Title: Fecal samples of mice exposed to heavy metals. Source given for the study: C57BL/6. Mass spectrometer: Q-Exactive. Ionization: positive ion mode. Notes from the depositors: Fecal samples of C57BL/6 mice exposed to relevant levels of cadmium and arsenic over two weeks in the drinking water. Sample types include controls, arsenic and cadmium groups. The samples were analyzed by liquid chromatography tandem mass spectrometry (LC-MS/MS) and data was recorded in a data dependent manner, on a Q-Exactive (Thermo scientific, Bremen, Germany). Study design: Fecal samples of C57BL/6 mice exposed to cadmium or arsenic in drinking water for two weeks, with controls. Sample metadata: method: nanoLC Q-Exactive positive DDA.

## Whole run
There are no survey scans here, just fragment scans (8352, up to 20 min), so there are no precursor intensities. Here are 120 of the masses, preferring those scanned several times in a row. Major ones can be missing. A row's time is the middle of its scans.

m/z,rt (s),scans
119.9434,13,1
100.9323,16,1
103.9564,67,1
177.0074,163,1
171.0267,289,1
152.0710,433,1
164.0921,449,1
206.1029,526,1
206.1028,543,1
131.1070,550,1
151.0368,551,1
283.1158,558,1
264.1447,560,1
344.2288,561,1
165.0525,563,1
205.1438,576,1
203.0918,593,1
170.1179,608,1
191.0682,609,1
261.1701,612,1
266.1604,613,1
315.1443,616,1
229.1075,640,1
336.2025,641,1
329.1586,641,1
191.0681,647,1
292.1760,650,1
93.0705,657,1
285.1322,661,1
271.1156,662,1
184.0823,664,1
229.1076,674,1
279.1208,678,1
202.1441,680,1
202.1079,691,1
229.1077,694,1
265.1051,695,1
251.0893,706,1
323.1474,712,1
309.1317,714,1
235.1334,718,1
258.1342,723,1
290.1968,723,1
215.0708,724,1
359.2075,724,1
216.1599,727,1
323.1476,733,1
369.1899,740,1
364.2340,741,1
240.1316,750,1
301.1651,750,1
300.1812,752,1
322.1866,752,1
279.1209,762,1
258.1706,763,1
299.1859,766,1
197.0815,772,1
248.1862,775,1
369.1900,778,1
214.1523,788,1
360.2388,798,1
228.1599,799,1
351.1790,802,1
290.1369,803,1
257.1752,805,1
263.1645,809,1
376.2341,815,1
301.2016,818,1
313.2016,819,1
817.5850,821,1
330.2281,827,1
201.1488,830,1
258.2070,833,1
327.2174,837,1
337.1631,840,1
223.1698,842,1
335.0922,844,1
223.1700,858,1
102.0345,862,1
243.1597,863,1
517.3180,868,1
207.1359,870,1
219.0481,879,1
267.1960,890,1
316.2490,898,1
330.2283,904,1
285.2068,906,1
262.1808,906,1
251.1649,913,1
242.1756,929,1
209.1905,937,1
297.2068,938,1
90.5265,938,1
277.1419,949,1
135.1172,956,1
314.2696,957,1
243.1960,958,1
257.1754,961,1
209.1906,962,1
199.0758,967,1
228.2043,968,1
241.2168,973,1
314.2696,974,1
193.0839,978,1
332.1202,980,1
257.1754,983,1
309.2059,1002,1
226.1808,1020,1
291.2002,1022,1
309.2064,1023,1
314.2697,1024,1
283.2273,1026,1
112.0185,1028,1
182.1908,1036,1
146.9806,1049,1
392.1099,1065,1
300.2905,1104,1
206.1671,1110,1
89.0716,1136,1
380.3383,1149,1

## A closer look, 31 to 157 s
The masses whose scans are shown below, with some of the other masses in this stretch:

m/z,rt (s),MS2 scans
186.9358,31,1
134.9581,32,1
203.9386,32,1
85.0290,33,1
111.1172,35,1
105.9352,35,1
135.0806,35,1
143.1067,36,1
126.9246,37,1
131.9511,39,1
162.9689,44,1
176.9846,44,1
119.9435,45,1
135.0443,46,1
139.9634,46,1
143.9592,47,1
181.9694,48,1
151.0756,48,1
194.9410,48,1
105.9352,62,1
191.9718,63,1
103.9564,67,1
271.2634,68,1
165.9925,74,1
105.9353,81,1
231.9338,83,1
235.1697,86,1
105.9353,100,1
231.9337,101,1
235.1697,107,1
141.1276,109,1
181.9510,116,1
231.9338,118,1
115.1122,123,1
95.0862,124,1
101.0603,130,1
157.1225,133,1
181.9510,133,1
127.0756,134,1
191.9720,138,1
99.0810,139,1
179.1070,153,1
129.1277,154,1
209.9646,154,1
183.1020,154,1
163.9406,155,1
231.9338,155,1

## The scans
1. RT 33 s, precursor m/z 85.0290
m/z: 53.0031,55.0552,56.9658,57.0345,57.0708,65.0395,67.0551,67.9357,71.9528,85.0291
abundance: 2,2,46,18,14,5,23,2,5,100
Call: Likely formula C4H4O2 ([M+H]+, ion C4H5O2+).

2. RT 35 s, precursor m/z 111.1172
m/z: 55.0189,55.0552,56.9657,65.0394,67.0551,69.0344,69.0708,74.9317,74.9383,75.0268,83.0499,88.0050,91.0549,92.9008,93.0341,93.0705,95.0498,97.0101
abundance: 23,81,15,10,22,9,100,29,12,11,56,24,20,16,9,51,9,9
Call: Ion formula C8H15+; adduct and structure open.

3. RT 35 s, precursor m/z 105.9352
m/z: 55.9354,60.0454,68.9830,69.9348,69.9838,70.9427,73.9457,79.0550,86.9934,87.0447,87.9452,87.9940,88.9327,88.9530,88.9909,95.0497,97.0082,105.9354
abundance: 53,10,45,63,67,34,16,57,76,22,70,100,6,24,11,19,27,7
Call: Not annotated.

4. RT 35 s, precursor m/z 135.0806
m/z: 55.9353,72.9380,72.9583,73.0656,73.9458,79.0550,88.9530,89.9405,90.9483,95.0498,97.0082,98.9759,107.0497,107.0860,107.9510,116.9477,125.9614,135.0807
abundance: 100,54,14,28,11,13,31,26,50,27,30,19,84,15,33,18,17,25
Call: Ion formula C9H11O+; adduct and structure open. This scan alone may not settle the call. Some main peaks are unassigned, so the spectrum may be mixed.

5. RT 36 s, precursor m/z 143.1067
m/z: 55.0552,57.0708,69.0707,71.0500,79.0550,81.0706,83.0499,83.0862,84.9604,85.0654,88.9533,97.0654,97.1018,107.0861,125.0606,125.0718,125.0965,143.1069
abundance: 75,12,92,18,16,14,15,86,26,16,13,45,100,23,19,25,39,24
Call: Likely formula C8H14O2 ([M+H]+, ion C8H15O2+). Estimated probability 0.84.
Peak assignments:
- 143.1069 precursor
- 125.0965 C8H13O+ loss of H2O
- 107.0861 C8H11+ loss of 2 H2O
- 97.1018 C7H13+ loss of CH2O2
- 97.0654 C6H9O+ loss of C2H6O
- 85.0654 C5H9O+ loss of C3H6O
- 83.0862 C6H11+ loss of C2H4O2
- 83.0499 C5H7O+ loss of C3H8O
- 81.0706 C6H9+ loss of C2H6O2
- 79.0550 C6H7+
- 71.0500 C4H7O+ loss of C4H8O
- 69.0707 C5H9+ loss of C3H6O2
- 57.0708 C4H9+ loss of C4H6O2
- 55.0552 C4H7+ loss of C4H8O2

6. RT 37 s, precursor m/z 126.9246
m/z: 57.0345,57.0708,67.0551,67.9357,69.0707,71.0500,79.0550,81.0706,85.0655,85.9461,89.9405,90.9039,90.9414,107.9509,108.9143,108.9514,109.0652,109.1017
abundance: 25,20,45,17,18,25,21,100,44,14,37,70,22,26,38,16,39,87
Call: Mass differences fit H2O to 108.9143, 2 H2O to 90.9039.

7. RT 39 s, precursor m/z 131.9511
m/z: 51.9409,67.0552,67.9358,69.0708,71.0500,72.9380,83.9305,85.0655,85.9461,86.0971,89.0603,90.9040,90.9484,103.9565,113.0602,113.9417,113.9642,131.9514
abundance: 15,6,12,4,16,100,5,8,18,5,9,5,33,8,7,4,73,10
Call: Probably not a sample metabolite as such: iron adduct ion, FeC3H3NNa+. Estimated probability 0.97.

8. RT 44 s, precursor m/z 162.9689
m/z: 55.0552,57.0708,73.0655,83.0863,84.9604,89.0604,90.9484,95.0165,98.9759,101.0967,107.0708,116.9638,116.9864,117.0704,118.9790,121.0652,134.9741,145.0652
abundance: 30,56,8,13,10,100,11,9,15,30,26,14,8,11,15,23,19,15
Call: Mass differences fit CO to 134.9741, CO2 to 118.9790, CH2O2 to 116.9638.

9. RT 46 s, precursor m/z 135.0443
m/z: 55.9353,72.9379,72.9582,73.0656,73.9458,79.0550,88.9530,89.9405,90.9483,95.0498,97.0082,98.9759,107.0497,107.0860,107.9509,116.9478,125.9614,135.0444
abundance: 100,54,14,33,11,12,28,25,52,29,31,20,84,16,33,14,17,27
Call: Ion formula C8H7O2+; adduct and structure open. Some main peaks are unassigned, so the spectrum may be mixed.

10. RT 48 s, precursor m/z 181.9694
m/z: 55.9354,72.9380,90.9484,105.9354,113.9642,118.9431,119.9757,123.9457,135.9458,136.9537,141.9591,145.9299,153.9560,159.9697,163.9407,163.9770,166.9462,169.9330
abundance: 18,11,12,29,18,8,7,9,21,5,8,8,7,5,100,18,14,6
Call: Reads as inorganic or metal-containing ion. Estimated probability 0.80.

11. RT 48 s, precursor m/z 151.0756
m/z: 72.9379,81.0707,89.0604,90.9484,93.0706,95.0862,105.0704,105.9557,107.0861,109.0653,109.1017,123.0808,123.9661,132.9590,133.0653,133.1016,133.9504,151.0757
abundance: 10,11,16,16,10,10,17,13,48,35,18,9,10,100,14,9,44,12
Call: Likely formula C9H10O2 ([M+H]+, ion C9H11O2+).

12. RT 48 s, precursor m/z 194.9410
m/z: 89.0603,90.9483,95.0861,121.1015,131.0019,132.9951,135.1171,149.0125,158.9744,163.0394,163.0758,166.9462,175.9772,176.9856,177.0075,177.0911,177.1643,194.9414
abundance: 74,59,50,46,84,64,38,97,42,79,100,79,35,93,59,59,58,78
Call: Mass differences fit CO to 166.9462.

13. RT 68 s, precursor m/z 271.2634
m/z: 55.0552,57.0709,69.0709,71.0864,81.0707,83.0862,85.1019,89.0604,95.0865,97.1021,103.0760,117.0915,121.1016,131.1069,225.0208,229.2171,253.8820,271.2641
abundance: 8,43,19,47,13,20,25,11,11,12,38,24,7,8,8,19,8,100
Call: Likely formula C17H34O2 ([M+H]+, ion C17H35O2+). Estimated probability 0.97. Class: Fatty Acyls.
Peak assignments:
- 271.2641 precursor
- 229.2171 C14H29O2+ loss of C3H6
- 131.1069 C7H15O2+ loss of C10H20
- 121.1016 C9H13+
- 117.0915 C6H13O2+ loss of C11H22
- 103.0760 C5H11O2+ loss of C12H24
- 97.1021 C7H13+ loss of C10H22O2
- 95.0865 C7H11+
- 85.1019 C6H13+ loss of C11H22O2
- 83.0862 C6H11+ loss of C11H24O2
- 81.0707 C6H9+
- 71.0864 C5H11+
- 69.0709 C5H9+
- 57.0709 C4H9+
- 55.0552 C4H7+
Possible structures for C17H34O2 [M+H]+ (probability):
- 0.38 Methyl hexadecanoate, CCCCCCCCCCCCCCCC(=O)OC
- 0.62 none of these

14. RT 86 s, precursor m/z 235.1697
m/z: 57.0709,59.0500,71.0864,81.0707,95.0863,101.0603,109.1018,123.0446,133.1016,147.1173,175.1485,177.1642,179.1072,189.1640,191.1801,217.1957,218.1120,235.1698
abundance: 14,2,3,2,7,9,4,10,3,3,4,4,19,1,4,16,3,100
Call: Likely formula C15H22O2 ([M+H]+, ion C15H23O2+). Estimated probability 0.96.
Peak assignments:
- 235.1698 precursor
- 191.1801 C14H23+ loss of CO2
- 189.1640 C14H21+ loss of CH2O2
- 179.1072 C11H15O2+ loss of C4H8
- 177.1642 C13H21+ loss of C2H2O2
- 175.1485 C13H19+ loss of C2H4O2
- 147.1173 C11H15+ loss of C4H8O2
- 133.1016 C10H13+ loss of C5H10O2
- 123.0446 C7H7O2+ loss of C8H16
- 109.1018 C8H13+ loss of C7H10O2
- 101.0603 C5H9O2+ loss of C10H14
- 95.0863 C7H11+ loss of C8H12O2
- 81.0707 C6H9+ loss of C9H14O2
- 71.0864 C5H11+ loss of C10H12O2
- 59.0500 C3H7O+ loss of C12H16O
- 57.0709 C4H9+ loss of C11H14O2

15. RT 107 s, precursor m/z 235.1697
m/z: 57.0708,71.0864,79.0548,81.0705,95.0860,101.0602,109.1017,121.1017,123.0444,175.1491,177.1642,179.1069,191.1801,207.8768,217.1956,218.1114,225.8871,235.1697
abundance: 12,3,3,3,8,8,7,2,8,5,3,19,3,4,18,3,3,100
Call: Likely formula C15H22O2 ([M+H]+, ion C15H23O2+). Estimated probability 0.94.
Peak assignments:
- 235.1697 precursor
- 191.1801 C14H23+ loss of CO2
- 179.1069 C11H15O2+ loss of C4H8
- 177.1642 C13H21+ loss of C2H2O2
- 175.1491 C13H19+ loss of C2H4O2
- 123.0444 C7H7O2+ loss of C8H16
- 121.1017 C9H13+ loss of C6H10O2
- 109.1017 C8H13+ loss of C7H10O2
- 101.0602 C5H9O2+ loss of C10H14
- 95.0860 C7H11+ loss of C8H12O2
- 81.0705 C6H9+ loss of C9H14O2
- 79.0548 C6H7+ loss of C9H16O2
- 71.0864 C5H11+ loss of C10H12O2
- 57.0708 C4H9+ loss of C11H14O2

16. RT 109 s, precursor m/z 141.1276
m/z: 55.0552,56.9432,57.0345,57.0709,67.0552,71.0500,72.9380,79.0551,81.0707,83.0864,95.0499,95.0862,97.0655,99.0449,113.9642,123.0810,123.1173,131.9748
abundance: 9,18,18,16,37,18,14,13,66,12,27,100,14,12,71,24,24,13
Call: Likely formula C9H16O ([M+H]+, ion C9H17O+). Estimated probability 0.98.
Peak assignments:
- 123.1173 C9H15+ loss of H2O
- 97.0655 C6H9O+ loss of C3H8
- 95.0862 C7H11+ loss of C2H6O
- 83.0864 C6H11+ loss of C3H6O
- 81.0707 C6H9+ loss of C3H8O
- 79.0551 C6H7+
- 71.0500 C4H7O+ loss of C5H10
- 67.0552 C5H7+ loss of C4H10O
- 57.0709 C4H9+ loss of C5H8O
- 57.0345 C3H5O+ loss of C6H12
- 55.0552 C4H7+ loss of C5H10O

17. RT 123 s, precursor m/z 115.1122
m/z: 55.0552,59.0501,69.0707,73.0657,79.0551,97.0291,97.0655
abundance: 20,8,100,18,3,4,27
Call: Likely formula C7H14O ([M+H]+, ion C7H15O+). Estimated probability 0.94. Class: Organooxygen compounds.
Peak assignments:
- 73.0657 C4H9O+ loss of C3H6
- 69.0707 C5H9+ loss of C2H6O
- 59.0501 C3H7O+ loss of C4H8
- 55.0552 C4H7+ loss of C3H8O

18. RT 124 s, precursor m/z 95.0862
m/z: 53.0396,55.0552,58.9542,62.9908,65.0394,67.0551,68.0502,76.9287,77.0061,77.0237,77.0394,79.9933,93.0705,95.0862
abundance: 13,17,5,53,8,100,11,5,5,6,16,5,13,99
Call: Ion formula C7H11+; adduct and structure open. Another ion of the same compound would help confirm this. Estimated probability 0.92.
Peak assignments:
- 95.0862 precursor
- 67.0551 C5H7+ loss of C2H4
- 65.0394 C5H5+ loss of C2H6
- 55.0552 C4H7+ loss of C3H4
- 53.0396 C4H5+ loss of C3H6

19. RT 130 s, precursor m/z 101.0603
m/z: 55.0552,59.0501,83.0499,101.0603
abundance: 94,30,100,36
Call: Ion formula C5H9O2+; adduct and structure open. Estimated probability 1.00. Class: Lactones. May be an in-source fragment.
Peak assignments:
- 101.0603 precursor
- 83.0499 C5H7O+ loss of H2O
- 59.0501 C3H7O+ loss of C2H2O
- 55.0552 C4H7+ loss of CH2O2

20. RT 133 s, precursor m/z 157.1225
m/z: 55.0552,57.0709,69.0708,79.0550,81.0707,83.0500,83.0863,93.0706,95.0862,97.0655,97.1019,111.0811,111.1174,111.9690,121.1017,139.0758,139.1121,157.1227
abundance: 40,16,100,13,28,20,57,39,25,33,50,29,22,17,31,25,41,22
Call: Likely formula C9H16O2 ([M+H]+, ion C9H17O2+). Estimated probability 0.98.
Peak assignments:
- 157.1227 precursor
- 139.1121 C9H15O+ loss of H2O
- 121.1017 C9H13+ loss of 2 H2O
- 111.1174 C8H15+ loss of CH2O2
- 111.0811 C7H11O+ loss of C2H6O
- 97.1019 C7H13+ loss of C2H4O2
- 97.0655 C6H9O+ loss of C3H8O
- 95.0862 C7H11+ loss of C2H6O2
- 93.0706 C7H9+
- 83.0863 C6H11+ loss of C3H6O2
- 83.0500 C5H7O+ loss of C4H10O
- 81.0707 C6H9+ loss of C3H8O2
- 79.0550 C6H7+
- 69.0708 C5H9+ loss of C4H8O2
- 57.0709 C4H9+ loss of C5H8O2
- 55.0552 C4H7+ loss of C5H10O2
Possible structures for C9H16O2 [M+H]+ (probability):
- 0.06 Hept-trans-2-en-1-yl acetate, CCCCC=CCOC(C)=O
- 0.05 hex-2-en-1-yl propanoate, CCCC=CCOC(=O)CC
- 0.05 Delta-nonalactone, CCCCC1CCCC(=O)O1
- 0.03 Allyl hexanoate, C=CCOC(=O)CCCCC
- 0.81 none of these

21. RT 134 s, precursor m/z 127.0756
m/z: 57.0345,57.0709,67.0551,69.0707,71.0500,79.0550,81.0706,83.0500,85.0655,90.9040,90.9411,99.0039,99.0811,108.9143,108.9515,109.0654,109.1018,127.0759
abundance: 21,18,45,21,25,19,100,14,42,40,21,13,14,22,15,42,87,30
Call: Ion formula C7H11O2+; adduct and structure open. Estimated probability 1.00.
Peak assignments:
- 127.0759 precursor
- 109.0654 C7H9O+ loss of H2O
- 99.0811 C6H11O+ loss of CO
- 85.0655 C5H9O+ loss of C2H2O
- 83.0500 C5H7O+ loss of C2H4O
- 81.0706 C6H9+ loss of CH2O2
- 79.0550 C6H7+ loss of CH4O2
- 71.0500 C4H7O+ loss of C3H4O
- 69.0707 C5H9+ loss of C2H2O2
- 67.0551 C5H7+ loss of C2H4O2
- 57.0709 C4H9+ loss of C3H2O2
- 57.0345 C3H5O+ loss of C4H6O

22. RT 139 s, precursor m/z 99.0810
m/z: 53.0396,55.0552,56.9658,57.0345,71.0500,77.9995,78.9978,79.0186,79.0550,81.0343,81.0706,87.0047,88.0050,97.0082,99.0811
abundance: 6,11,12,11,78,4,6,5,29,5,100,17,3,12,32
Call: Ion formula C6H11O+; adduct and structure open. Estimated probability 0.92.
Peak assignments:
- 99.0811 precursor
- 81.0706 C6H9+ loss of H2O
- 71.0500 C4H7O+ loss of C2H4
- 57.0345 C3H5O+ loss of C3H6
- 55.0552 C4H7+ loss of C2H4O
- 53.0396 C4H5+ loss of C2H6O

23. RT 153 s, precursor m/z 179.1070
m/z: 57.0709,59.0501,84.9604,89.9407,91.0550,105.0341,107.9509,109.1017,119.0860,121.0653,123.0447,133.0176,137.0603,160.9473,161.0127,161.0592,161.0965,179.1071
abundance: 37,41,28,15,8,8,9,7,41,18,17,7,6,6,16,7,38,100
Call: Likely formula C11H14O2 ([M+H]+, ion C11H15O2+). Estimated probability 0.93.
Peak assignments:
- 179.1071 precursor
- 161.0965 C11H13O+ loss of H2O
- 137.0603 C8H9O2+ loss of C3H6
- 123.0447 C7H7O2+ loss of C4H8
- 121.0653 C8H9O+ loss of C3H6O
- 119.0860 C9H11+ loss of C2H4O2
- 109.1017 C8H13+ loss of C3H2O2
- 105.0341 C7H5O+ loss of C4H10O
- 91.0550 C7H7+ loss of C4H8O2
- 59.0501 C3H7O+ loss of C8H8O
- 57.0709 C4H9+ loss of C7H6O2
Possible structures for C11H14O2 [M+H]+ (probability):
- 0.10 4-tert-Butylbenzoic acid, CC(C)(C)c1ccc(C(=O)O)cc1
- 0.03 1-[4-(2-hydroxypropan-2-yl)phenyl]ethanone, CC(=O)c1ccc(C(C)(C)O)cc1
- 0.03 2-tert-butylbenzoic acid, CC(C)(C)c1ccccc1C(=O)O
- 0.84 none of these

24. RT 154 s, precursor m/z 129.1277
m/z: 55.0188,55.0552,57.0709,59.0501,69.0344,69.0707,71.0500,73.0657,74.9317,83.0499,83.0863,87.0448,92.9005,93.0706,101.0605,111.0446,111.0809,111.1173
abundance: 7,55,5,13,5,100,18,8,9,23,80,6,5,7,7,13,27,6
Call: Likely formula C8H16O ([M+H]+, ion C8H17O+). Estimated probability 0.96.
Peak assignments:
- 111.1173 C8H15+ loss of H2O
- 83.0863 C6H11+ loss of C2H6O
- 73.0657 C4H9O+ loss of C4H8
- 71.0500 C4H7O+ loss of C4H10
- 69.0707 C5H9+ loss of C3H8O
- 59.0501 C3H7O+ loss of C5H10
- 57.0709 C4H9+ loss of C4H8O
- 55.0552 C4H7+ loss of C4H10O
Possible structures for C8H16O [M+H]+ (probability):
- 0.11 1-Octen-3-ol, C=CC(O)CCCCC
- 0.03 3,4-dimethylhexanal, CCC(C)C(C)CC=O
- 0.86 none of these

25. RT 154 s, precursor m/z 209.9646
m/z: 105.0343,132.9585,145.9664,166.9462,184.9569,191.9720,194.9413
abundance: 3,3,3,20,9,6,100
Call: Reads as inorganic or metal-containing ion. Estimated probability 0.80.

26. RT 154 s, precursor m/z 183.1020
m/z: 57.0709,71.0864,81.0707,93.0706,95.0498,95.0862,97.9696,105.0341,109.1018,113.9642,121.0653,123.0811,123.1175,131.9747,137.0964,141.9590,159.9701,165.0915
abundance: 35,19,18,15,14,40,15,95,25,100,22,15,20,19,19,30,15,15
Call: Likely formula C10H14O3 ([M+H]+, ion C10H15O3+). Estimated probability 0.79.
Peak assignments:
- 165.0915 C10H13O2+ loss of H2O
- 137.0964 C9H13O+ loss of CH2O2
- 121.0653 C8H9O+ loss of C2H6O2
- 109.1018 C8H13+ loss of C2H2O3
- 105.0341 C7H5O+
- 95.0862 C7H11+ loss of C3H4O3
- 95.0498 C6H7O+ loss of C4H8O2
- 93.0706 C7H9+ loss of C3H6O3
- 81.0707 C6H9+ loss of C4H6O3
- 71.0864 C5H11+ loss of C5H4O3
- 57.0709 C4H9+ loss of C6H6O3

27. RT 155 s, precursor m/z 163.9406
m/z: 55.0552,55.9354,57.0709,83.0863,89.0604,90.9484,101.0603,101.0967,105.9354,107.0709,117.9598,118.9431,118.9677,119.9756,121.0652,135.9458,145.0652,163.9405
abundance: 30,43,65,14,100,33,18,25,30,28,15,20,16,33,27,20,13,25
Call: Reads as inorganic or metal-containing ion. This scan alone may not settle the call. Estimated probability 0.78.

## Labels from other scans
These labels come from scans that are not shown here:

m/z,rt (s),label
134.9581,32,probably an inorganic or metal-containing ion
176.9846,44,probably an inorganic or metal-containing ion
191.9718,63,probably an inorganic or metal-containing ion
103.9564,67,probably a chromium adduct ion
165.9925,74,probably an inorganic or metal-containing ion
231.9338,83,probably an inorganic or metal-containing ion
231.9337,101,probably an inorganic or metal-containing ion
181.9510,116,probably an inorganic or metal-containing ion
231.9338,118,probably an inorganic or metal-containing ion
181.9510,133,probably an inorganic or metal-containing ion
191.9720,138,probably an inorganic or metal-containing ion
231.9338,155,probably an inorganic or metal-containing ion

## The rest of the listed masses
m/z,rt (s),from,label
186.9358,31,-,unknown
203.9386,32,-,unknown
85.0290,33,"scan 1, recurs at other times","probably C4H4O2 [M+H]+ (perhaps background, or a peak's tail)"
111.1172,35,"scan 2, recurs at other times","probably C8H15+ (perhaps background, or a peak's tail)"
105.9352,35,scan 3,unknown
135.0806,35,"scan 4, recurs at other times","probably C9H11O+ (the spectrum may be mixed) (perhaps background, or a peak's tail)"
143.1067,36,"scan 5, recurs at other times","probably C8H14O2 [M+H]+ (perhaps background, or a peak's tail)"
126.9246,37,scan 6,unknown
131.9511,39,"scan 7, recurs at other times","probably an iron adduct ion (perhaps background, or a peak's tail)"
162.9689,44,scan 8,unknown
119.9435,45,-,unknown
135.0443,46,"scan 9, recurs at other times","probably C8H7O2+ (the spectrum may be mixed) (perhaps background, or a peak's tail)"
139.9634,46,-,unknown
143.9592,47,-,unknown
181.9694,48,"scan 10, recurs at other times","probably an inorganic or metal-containing ion (perhaps background, or a peak's tail)"
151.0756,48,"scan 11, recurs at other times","probably C9H10O2 [M+H]+ (perhaps background, or a peak's tail)"
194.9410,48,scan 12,unknown
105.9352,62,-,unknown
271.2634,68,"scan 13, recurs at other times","probably C17H34O2 [M+H]+ (perhaps background, or a peak's tail)"
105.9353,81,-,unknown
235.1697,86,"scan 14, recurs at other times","probably C15H22O2 [M+H]+ (perhaps background, or a peak's tail)"
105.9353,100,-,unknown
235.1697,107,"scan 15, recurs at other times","probably C15H22O2 [M+H]+ (perhaps background, or a peak's tail)"
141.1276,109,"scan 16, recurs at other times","probably C9H16O [M+H]+ (perhaps background, or a peak's tail)"
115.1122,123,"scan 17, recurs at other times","probably C7H14O [M+H]+ (perhaps background, or a peak's tail)"
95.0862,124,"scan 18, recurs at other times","probably C7H11+ (perhaps background, or a peak's tail)"
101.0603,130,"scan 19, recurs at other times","C5H9O2+ (perhaps background, or a peak's tail)"
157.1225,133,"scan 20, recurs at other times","probably C9H16O2 [M+H]+ (perhaps background, or a peak's tail)"
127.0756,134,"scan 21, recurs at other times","C7H11O2+ (perhaps background, or a peak's tail)"
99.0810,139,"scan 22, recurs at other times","C6H11O+ (perhaps background, or a peak's tail)"
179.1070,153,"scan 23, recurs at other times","probably C11H14O2 [M+H]+ (perhaps background, or a peak's tail)"
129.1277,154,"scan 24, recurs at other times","probably C8H16O [M+H]+ (perhaps background, or a peak's tail)"
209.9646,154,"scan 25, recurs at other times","probably an inorganic or metal-containing ion (perhaps background, or a peak's tail)"
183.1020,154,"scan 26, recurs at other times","probably C10H14O3 [M+H]+ (perhaps background, or a peak's tail)"
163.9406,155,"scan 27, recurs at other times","probably an inorganic or metal-containing ion (perhaps background, or a peak's tail)"